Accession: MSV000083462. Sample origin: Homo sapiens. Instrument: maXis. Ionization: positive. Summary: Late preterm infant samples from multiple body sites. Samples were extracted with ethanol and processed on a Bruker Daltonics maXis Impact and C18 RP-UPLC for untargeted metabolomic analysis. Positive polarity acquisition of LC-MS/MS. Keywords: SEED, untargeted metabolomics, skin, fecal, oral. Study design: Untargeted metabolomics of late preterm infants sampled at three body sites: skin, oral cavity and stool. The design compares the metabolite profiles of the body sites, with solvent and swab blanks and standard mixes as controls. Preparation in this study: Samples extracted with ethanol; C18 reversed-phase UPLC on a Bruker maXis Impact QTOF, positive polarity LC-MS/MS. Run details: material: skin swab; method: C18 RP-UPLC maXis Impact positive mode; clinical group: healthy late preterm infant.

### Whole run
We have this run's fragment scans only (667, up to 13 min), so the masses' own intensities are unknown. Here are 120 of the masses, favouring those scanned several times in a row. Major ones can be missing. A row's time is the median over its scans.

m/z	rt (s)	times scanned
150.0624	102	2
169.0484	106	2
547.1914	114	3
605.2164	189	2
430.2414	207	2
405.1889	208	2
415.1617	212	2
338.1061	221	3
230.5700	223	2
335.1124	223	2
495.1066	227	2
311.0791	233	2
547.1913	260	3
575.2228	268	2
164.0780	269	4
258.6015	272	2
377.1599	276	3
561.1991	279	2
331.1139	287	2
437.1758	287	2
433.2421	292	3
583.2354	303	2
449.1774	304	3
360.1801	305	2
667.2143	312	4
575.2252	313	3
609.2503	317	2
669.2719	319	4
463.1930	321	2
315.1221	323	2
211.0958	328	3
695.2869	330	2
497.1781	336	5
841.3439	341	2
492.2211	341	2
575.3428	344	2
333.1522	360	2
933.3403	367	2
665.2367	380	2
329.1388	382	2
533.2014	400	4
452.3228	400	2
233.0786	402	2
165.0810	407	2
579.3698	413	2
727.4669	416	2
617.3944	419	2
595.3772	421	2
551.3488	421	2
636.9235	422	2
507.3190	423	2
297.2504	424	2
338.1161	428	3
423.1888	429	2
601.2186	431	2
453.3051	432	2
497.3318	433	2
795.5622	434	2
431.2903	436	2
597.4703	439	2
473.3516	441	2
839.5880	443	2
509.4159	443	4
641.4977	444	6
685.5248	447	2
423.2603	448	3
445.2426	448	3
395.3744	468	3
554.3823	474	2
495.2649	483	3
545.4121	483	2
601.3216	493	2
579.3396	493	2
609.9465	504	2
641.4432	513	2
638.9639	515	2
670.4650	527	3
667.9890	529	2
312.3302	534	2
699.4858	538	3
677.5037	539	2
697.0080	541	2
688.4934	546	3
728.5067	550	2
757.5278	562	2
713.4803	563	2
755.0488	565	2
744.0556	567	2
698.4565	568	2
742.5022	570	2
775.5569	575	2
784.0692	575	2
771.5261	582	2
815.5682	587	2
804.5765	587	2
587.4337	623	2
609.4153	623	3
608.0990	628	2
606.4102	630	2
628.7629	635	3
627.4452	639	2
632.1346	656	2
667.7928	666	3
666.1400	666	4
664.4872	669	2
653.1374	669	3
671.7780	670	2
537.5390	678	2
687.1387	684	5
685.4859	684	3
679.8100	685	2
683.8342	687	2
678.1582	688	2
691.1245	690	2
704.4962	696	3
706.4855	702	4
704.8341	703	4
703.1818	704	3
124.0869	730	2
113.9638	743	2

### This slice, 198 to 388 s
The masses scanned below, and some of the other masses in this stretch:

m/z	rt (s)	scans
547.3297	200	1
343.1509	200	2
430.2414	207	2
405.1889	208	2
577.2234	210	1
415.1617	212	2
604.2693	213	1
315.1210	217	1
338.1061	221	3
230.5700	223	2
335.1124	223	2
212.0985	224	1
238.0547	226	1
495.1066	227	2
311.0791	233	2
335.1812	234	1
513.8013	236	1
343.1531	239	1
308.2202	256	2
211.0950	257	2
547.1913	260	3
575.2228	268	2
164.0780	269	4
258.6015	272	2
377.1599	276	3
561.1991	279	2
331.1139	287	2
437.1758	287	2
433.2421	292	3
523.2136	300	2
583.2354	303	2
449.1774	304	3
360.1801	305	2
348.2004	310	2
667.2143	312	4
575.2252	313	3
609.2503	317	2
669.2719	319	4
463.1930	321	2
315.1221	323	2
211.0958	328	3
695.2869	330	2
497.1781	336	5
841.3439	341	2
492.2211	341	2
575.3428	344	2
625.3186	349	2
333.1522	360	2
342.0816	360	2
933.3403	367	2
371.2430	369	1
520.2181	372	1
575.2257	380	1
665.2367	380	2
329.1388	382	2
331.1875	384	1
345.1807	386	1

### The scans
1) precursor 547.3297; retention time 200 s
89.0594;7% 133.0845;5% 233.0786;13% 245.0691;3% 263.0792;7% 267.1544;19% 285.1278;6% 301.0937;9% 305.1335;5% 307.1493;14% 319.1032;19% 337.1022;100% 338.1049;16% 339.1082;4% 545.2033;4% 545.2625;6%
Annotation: [M+H]+ of C24H50O13, probably dodecaethylene glycol, OCCOCCOCCOCCOCCOCCOCCOCCOCCOCCOCCOCCO. Likely class: Organooxygen compounds. A better scan would help confirm this.
Possible structures for C24H50O13 [M+H]+ (probability):
- dodecaethylene glycol, OCCOCCOCCOCCOCCOCCOCCOCCOCCOCCOCCOCCO: 0.71
- none of these: 0.29
Peak assignments:
- 337.1022 C9H21O13+
- 263.0792 C10H15O8+
- 233.0786 C13H13O4+
- 133.0845 C6H13O3+ (piece *CCOCCOCCO)
- 89.0594 C4H9O2+ (piece *CCOCCO)

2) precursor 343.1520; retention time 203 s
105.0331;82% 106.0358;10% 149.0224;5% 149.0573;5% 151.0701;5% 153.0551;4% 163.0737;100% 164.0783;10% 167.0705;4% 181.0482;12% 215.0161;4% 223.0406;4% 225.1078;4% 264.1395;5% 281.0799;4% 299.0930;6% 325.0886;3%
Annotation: Ion formula C20H23O5+; adduct and structure open. A better scan would help confirm this. Some main peaks are unassigned, so the spectrum may be mixed.

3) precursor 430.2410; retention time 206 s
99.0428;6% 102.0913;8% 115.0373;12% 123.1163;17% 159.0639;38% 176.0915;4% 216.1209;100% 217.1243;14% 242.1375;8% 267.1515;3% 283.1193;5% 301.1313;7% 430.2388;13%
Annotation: [M+H]+ of C21H35NO8, probably COC(=O)CCC(=O)OCCN1C(C)(C)CC(OC(=O)CCC(=O)OC)CC1(C)C. Likely class: Carboxylic acids and derivatives.
Possible structures for C21H35NO8 [M+H]+ (probability):
- COC(=O)CCC(=O)OCCN1C(C)(C)CC(OC(=O)CCC(=O)OC)CC1(C)C: 0.77
- none of these: 0.23
Peak assignments:
- 301.1313 C14H21O7+ (loss of C7H15NO)
- 283.1193 C14H19O6+ (loss of C7H17NO2)
- 242.1375 C12H20NO4+ (loss of C9H16O4)
- 216.1209 C10H18NO4+
- 176.0915 C7H14NO4+
- 159.0639 C7H11O4+ (piece *CCOC(=O)CCC(=O)OC)
- 123.1163 C9H15+
- 115.0373 C5H7O3+ (piece *C(=O)CCC(=O)OC)
- 102.0913 C5H12NO+
- 99.0428 C5H7O2+

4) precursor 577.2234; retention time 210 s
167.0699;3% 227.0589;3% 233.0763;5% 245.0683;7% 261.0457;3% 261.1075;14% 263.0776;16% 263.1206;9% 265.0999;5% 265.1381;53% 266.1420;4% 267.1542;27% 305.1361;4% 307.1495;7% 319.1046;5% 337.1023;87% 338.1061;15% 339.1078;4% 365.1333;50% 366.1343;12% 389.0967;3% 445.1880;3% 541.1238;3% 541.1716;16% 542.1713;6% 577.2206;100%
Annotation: Tentatively Ssioriside, COc1cc(CC(CO)C(COC2OCC(O)C(O)C2O)Cc2cc(OC)c(O)c(OC)c2)cc(OC)c1O or a related isomer (C27H38O12, [M+Na]+). Likely class: Lignan glycosides. This ion alone may not settle the call.
Peak assignments:
- 577.2206 precursor
- 365.1333 C20H22NaO5+
- 337.1023 C18H18NaO5+
- 319.1046 C13H19O9+
- 267.1542 C13H24NaO4+
- 263.0776 C10H15O8+
- 261.1075 C13H18NaO4+
- 245.0683 C10H13O7+
- 233.0763 C11H14NaO4+

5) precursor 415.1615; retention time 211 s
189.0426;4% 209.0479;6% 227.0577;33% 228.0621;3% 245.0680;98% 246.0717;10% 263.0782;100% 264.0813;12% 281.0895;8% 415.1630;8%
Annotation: Best ion formula, uncertain: C19H27O10+. Possibly formed in the source.
Peak assignments:
- 415.1630 precursor
- 281.0895 C10H17O9+ (loss of C9H10O)
- 263.0782 C10H15O8+ (loss of C9H12O2)
- 245.0680 C10H13O7+ (loss of C9H14O3)
- 227.0577 C10H11O6+ (loss of C9H16O4)

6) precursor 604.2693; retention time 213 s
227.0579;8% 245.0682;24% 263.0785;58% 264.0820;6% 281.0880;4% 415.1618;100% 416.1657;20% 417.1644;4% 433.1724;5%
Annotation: C30H39N5NaO7+; most likely C30H39N5O7 as [M+Na]+. No structure assigned. This ion alone may not settle the call.

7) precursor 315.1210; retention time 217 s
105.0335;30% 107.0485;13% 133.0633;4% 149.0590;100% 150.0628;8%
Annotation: [M+H]+ of C18H18O5, probably Diethylene glycol dibenzoate, O=C(OCCOCCOC(=O)c1ccccc1)c1ccccc1. A better scan would help confirm this.
Possible structures for C18H18O5 [M+H]+ (probability):
- Diethylene glycol dibenzoate, O=C(OCCOCCOC(=O)c1ccccc1)c1ccccc1: 0.76
- none of these: 0.24
Peak assignments:
- 149.0590 C9H9O2+ (piece *CCOC(=O)c1ccccc1)
- 107.0485 C7H7O+ (piece *C(=O)c1ccccc1)
- 105.0335 C7H5O+ benzoyl

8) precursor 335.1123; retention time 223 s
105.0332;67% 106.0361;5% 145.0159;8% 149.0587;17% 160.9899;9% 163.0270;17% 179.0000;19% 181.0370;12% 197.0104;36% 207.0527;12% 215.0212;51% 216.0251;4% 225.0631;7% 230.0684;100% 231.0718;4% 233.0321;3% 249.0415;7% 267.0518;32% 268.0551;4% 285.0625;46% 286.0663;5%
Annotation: Reads as metal adduct ion.

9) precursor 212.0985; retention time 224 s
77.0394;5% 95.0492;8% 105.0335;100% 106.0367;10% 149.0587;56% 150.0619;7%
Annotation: Tentatively 2-(2-Hydroxyethoxy)ethyl benzoate, O=C(OCCOCCO)c1ccccc1 (C11H14O4, [M+H]+). Likely class: Benzene and substituted derivatives. What was isolated is the M+1 isotope of that ion.

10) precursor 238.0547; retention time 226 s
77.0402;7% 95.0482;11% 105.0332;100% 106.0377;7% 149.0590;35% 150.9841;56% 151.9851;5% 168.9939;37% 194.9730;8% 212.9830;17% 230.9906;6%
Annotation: Probably not a sample metabolite as such: iron adduct ion, FeC7H20NO2S+.

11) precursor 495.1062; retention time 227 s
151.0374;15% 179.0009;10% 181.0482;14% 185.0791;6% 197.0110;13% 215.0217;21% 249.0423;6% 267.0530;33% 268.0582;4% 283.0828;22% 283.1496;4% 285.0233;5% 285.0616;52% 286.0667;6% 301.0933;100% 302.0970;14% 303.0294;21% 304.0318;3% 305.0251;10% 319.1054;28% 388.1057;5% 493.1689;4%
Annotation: Tentative formulas, best first: C21H23N2O10S+, score 0.21.

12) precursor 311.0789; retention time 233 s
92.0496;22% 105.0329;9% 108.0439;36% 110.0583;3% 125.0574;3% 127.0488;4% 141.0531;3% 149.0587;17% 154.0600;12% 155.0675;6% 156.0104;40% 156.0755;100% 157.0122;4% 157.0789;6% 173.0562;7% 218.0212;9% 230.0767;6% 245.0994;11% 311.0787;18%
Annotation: [M+H]+ of C12H14N4O4S, probably Sulfadimethoxine, COc1cc(NS(=O)(=O)c2ccc(N)cc2)nc(OC)n1. Likely class: Benzene and substituted derivatives.
Possible structures for C12H14N4O4S [M+H]+ (probability):
- Sulfadimethoxine, COc1cc(NS(=O)(=O)c2ccc(N)cc2)nc(OC)n1: 0.78
- sulphamoprine, COc1cc(OC)nc(NS(=O)(=O)c2ccc(N)cc2)n1: 0.09
- Sulfadoxine, COc1ncnc(NS(=O)(=O)c2ccc(N)cc2)c1OC: 0.05
- none of these: 0.08
Peak assignments:
- 311.0787 precursor
- 173.0562 C6H9N2O4+ (loss of C6H6N2S)
- 156.0755 C6H10N3O2+ (piece *Nc1cc(OC)nc(OC)n1)
- 154.0600 C6H8N3O2+ (piece *Nc1cc(OC)nc(OC)n1)
- 127.0488 C5H7N2O2+ (loss of C7H8N2O2S)
- 108.0439 C6H6NO+
- 105.0329 C7H5O+
- 92.0496 C6H6N+ (piece *c1ccc(N)cc1)

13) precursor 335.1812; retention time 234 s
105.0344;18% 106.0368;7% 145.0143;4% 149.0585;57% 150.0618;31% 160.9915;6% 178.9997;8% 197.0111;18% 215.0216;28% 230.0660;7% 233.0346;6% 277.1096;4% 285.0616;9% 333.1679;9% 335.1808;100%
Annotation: Best ion formula, uncertain: C17H28NaO5+. This ion alone may not settle the call.

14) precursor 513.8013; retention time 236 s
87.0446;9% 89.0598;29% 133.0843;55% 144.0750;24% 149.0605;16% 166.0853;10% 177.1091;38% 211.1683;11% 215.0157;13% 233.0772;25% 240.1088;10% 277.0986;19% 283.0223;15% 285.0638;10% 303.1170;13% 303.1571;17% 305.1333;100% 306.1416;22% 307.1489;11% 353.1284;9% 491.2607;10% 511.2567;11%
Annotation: Low-mass fragments fit 89.0598 C4H9O2+, 87.0446 C4H7O2+.

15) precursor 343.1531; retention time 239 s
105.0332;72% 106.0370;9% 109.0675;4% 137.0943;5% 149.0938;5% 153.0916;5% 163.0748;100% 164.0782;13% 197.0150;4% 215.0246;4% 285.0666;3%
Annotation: Tentatively Di(propylene glycol) dibenzoate, CC(COCC(C)OC(=O)c1ccccc1)OC(=O)c1ccccc1 (C20H22O5, [M+H]+). Likely class: Benzene and substituted derivatives.
Possible structures for C20H22O5 [M+H]+ (probability):
- Di(propylene glycol) dibenzoate, CC(COCC(C)OC(=O)c1ccccc1)OC(=O)c1ccccc1: 0.60
- 2-(2-benzoyloxypropoxy)propyl benzoate, CC(COC(=O)c1ccccc1)OCC(C)OC(=O)c1ccccc1: 0.11
- 3-(3-benzoyloxypropoxy)propyl benzoate, O=C(OCCCOCCCOC(=O)c1ccccc1)c1ccccc1: 0.10
- 2-(1-benzoyloxypropan-2-yloxy)propyl benzoate, CC(COC(=O)c1ccccc1)OC(C)COC(=O)c1ccccc1: 0.09
- none of these: 0.10
Peak assignments:
- 163.0748 C10H11O2+ (loss of C10H12O3)
- 153.0916 C9H13O2+ (loss of C11H10O3)
- 105.0332 C7H5O+

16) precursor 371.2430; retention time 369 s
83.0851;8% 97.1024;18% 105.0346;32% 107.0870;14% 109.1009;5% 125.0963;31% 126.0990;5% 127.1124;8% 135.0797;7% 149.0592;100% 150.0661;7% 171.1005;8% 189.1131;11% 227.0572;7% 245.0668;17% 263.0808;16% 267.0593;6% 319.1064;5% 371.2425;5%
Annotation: Best ion formula, uncertain: C20H35O6+. This ion alone may not settle the call.
Peak assignments:
- 371.2425 precursor
- 189.1131 C9H17O4+ (loss of C11H18O2)
- 171.1005 C9H15O3+
- 149.0592 C9H9O2+
- 135.0797 C9H11O+
- 127.1124 C8H15O+
- 125.0963 C8H13O+
- 109.1009 C8H13+
- 107.0870 C8H11+
- 105.0346 C7H5O+
- 97.1024 C7H13+
- 83.0851 C6H11+

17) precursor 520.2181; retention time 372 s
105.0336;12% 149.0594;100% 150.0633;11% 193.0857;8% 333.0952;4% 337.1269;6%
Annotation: C26H34NO10+; most likely C26H30O10 as [M+NH4]+. No structure assigned. Likely class: Benzene and substituted derivatives. A better scan would help confirm this.
Possible structures for C26H30O10 [M+NH4]+ (probability):
- O=C(CCC(=O)OCCOCCOC(=O)c1ccccc1)OCCOCCOC(=O)c1ccccc1 (in silico): 0.21
- none of these: 0.79
Peak assignments:
- 337.1269 C17H21O7+ (loss of C9H13NO3)
- 333.0952 C17H17O7+ (loss of C9H17NO3)
- 193.0857 C11H13O3+
- 149.0594 C9H9O2+
- 105.0336 C7H5O+

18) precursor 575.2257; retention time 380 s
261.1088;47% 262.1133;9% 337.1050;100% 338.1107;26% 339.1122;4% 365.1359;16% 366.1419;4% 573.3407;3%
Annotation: Best ion formula, uncertain: C31H36NaO9+.
Peak assignments:
- 261.1088 C13H18NaO4+

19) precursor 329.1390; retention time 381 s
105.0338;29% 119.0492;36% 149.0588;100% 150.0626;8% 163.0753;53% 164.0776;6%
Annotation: Tentatively 2-(2-benzoyloxyethoxy)ethyl 4-methylbenzoate, Cc1ccc(C(=O)OCCOCCOC(=O)c2ccccc2)cc1 (C19H20O5, [M+H]+). Likely class: Benzene and substituted derivatives.
Possible structures for C19H20O5 [M+H]+ (probability):
- 2-(2-benzoyloxyethoxy)ethyl 4-methylbenzoate, Cc1ccc(C(=O)OCCOCCOC(=O)c2ccccc2)cc1: 0.62
- none of these: 0.38
Peak assignments:
- 163.0753 C10H11O2+ (loss of C9H10O3)
- 149.0588 C9H9O2+ (loss of C10H12O3)
- 119.0492 C8H7O+
- 105.0338 C7H5O+

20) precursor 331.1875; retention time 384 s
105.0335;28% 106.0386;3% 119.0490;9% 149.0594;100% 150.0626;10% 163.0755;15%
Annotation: Tentatively 2-(2-heptoxyethoxy)ethyl benzoate, CCCCCCCOCCOCCOC(=O)c1ccccc1 (C18H28O4, [M+Na]+).
Possible structures for C18H28O4 [M+Na]+ (probability):
- 2-(2-heptoxyethoxy)ethyl benzoate, CCCCCCCOCCOCCOC(=O)c1ccccc1: 0.58
- none of these: 0.42
Peak assignments:
- 163.0755 C10H11O2+ (loss of C8H17NaO2)
- 119.0490 C8H7O+
- 105.0335 C7H5O+

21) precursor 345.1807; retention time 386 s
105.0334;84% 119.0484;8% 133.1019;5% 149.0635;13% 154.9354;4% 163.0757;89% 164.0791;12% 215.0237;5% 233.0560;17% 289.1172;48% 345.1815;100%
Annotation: C15H31NaO5P+; most likely C15H31O5P as [M+Na]+. No structure assigned. Likely class: Organic phosphonic acids and derivatives. A better scan would help confirm this.
Possible structures for C15H31O5P [M+Na]+ (probability):
- butyl 3-dibutoxyphosphorylpropanoate, CCCCOC(=O)CCP(=O)(OCCCC)OCCCC: 0.33
- butyl 2-dibutoxyphosphorylpropanoate, CCCCOC(=O)C(C)P(=O)(OCCCC)OCCCC: 0.05
- none of these: 0.62
Peak assignments:
- 345.1815 precursor
- 289.1172 C11H23NaO5P+ (loss of C4H8)
- 233.0560 C7H15NaO5P+ (loss of C8H16)
- 163.0757 C10H11O2+
- 133.1019 C10H13+
- 105.0334 C7H5O+

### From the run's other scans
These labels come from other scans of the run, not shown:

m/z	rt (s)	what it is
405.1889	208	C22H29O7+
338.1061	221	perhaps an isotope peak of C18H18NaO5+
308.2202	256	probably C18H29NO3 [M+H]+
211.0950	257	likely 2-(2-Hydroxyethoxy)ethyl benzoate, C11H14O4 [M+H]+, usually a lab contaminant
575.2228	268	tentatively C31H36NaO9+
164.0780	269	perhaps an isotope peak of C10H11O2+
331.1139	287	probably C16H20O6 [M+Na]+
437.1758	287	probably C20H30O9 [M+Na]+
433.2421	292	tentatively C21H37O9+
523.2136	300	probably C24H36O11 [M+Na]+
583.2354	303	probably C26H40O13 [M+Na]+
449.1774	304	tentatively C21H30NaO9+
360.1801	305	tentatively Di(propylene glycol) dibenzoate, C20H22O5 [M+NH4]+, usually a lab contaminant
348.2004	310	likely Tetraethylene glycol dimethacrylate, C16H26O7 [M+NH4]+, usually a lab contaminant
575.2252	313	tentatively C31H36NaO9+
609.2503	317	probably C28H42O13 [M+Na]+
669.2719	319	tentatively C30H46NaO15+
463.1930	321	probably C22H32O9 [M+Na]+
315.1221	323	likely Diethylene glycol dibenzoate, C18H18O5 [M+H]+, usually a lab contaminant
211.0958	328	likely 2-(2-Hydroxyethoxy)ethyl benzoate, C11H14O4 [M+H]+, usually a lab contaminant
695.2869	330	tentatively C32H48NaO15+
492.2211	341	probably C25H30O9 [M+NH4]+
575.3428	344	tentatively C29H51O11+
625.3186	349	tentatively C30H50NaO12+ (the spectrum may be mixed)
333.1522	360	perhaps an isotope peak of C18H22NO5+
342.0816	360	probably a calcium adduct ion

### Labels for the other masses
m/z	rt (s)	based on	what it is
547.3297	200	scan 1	likely dodecaethylene glycol, C24H50O13 [M+H]+, usually a lab contaminant
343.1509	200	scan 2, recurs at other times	probably C20H23O5+ (the spectrum may be mixed) (perhaps background, or a peak's tail)
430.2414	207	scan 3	likely COC(=O)CCC(=O)OCCN1C(C)(C)CC(OC(=O)CCC(=O)OC)CC1(C)C, C21H35NO8 [M+H]+, usually a lab contaminant
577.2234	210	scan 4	tentatively Ssioriside or an isomer, C27H38O12 [M+Na]+
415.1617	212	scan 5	tentatively C19H27O10+
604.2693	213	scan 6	probably C30H39N5O7 [M+Na]+
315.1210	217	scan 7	likely Diethylene glycol dibenzoate, C18H18O5 [M+H]+, usually a lab contaminant
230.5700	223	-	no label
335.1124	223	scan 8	probably a metal adduct ion
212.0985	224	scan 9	perhaps an isotope peak of C11H15O4+
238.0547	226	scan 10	probably an iron adduct ion
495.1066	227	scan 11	no label
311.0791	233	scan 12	likely Sulfadimethoxine, C12H14N4O4S [M+H]+, often an added standard
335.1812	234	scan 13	tentatively C17H28NaO5+
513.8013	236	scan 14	no label
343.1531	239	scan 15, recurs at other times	tentatively Di(propylene glycol) dibenzoate, C20H22O5 [M+H]+, usually a lab contaminant (perhaps background, or a peak's tail)
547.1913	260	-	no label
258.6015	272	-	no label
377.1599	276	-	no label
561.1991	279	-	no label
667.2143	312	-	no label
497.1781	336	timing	probably [M+Na]+ of the molecule that gives 492.2211 (C25H30O9)
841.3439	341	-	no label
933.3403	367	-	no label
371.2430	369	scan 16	tentatively C20H35O6+
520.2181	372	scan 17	probably C26H30O10 [M+NH4]+
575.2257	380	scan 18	tentatively C31H36NaO9+
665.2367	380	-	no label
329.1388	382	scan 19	tentatively 2-(2-benzoyloxyethoxy)ethyl 4-methylbenzoate, C19H20O5 [M+H]+, usually a lab contaminant
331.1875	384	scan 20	tentatively 2-(2-heptoxyethoxy)ethyl benzoate, C18H28O4 [M+Na]+, usually a lab contaminant
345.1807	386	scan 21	probably C15H31O5P [M+Na]+

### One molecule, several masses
- At 341 s, 2 masses probably come from one molecule, C25H30O9: 492.2211 [M+NH4]+ and 497.1781 [M+Na]+.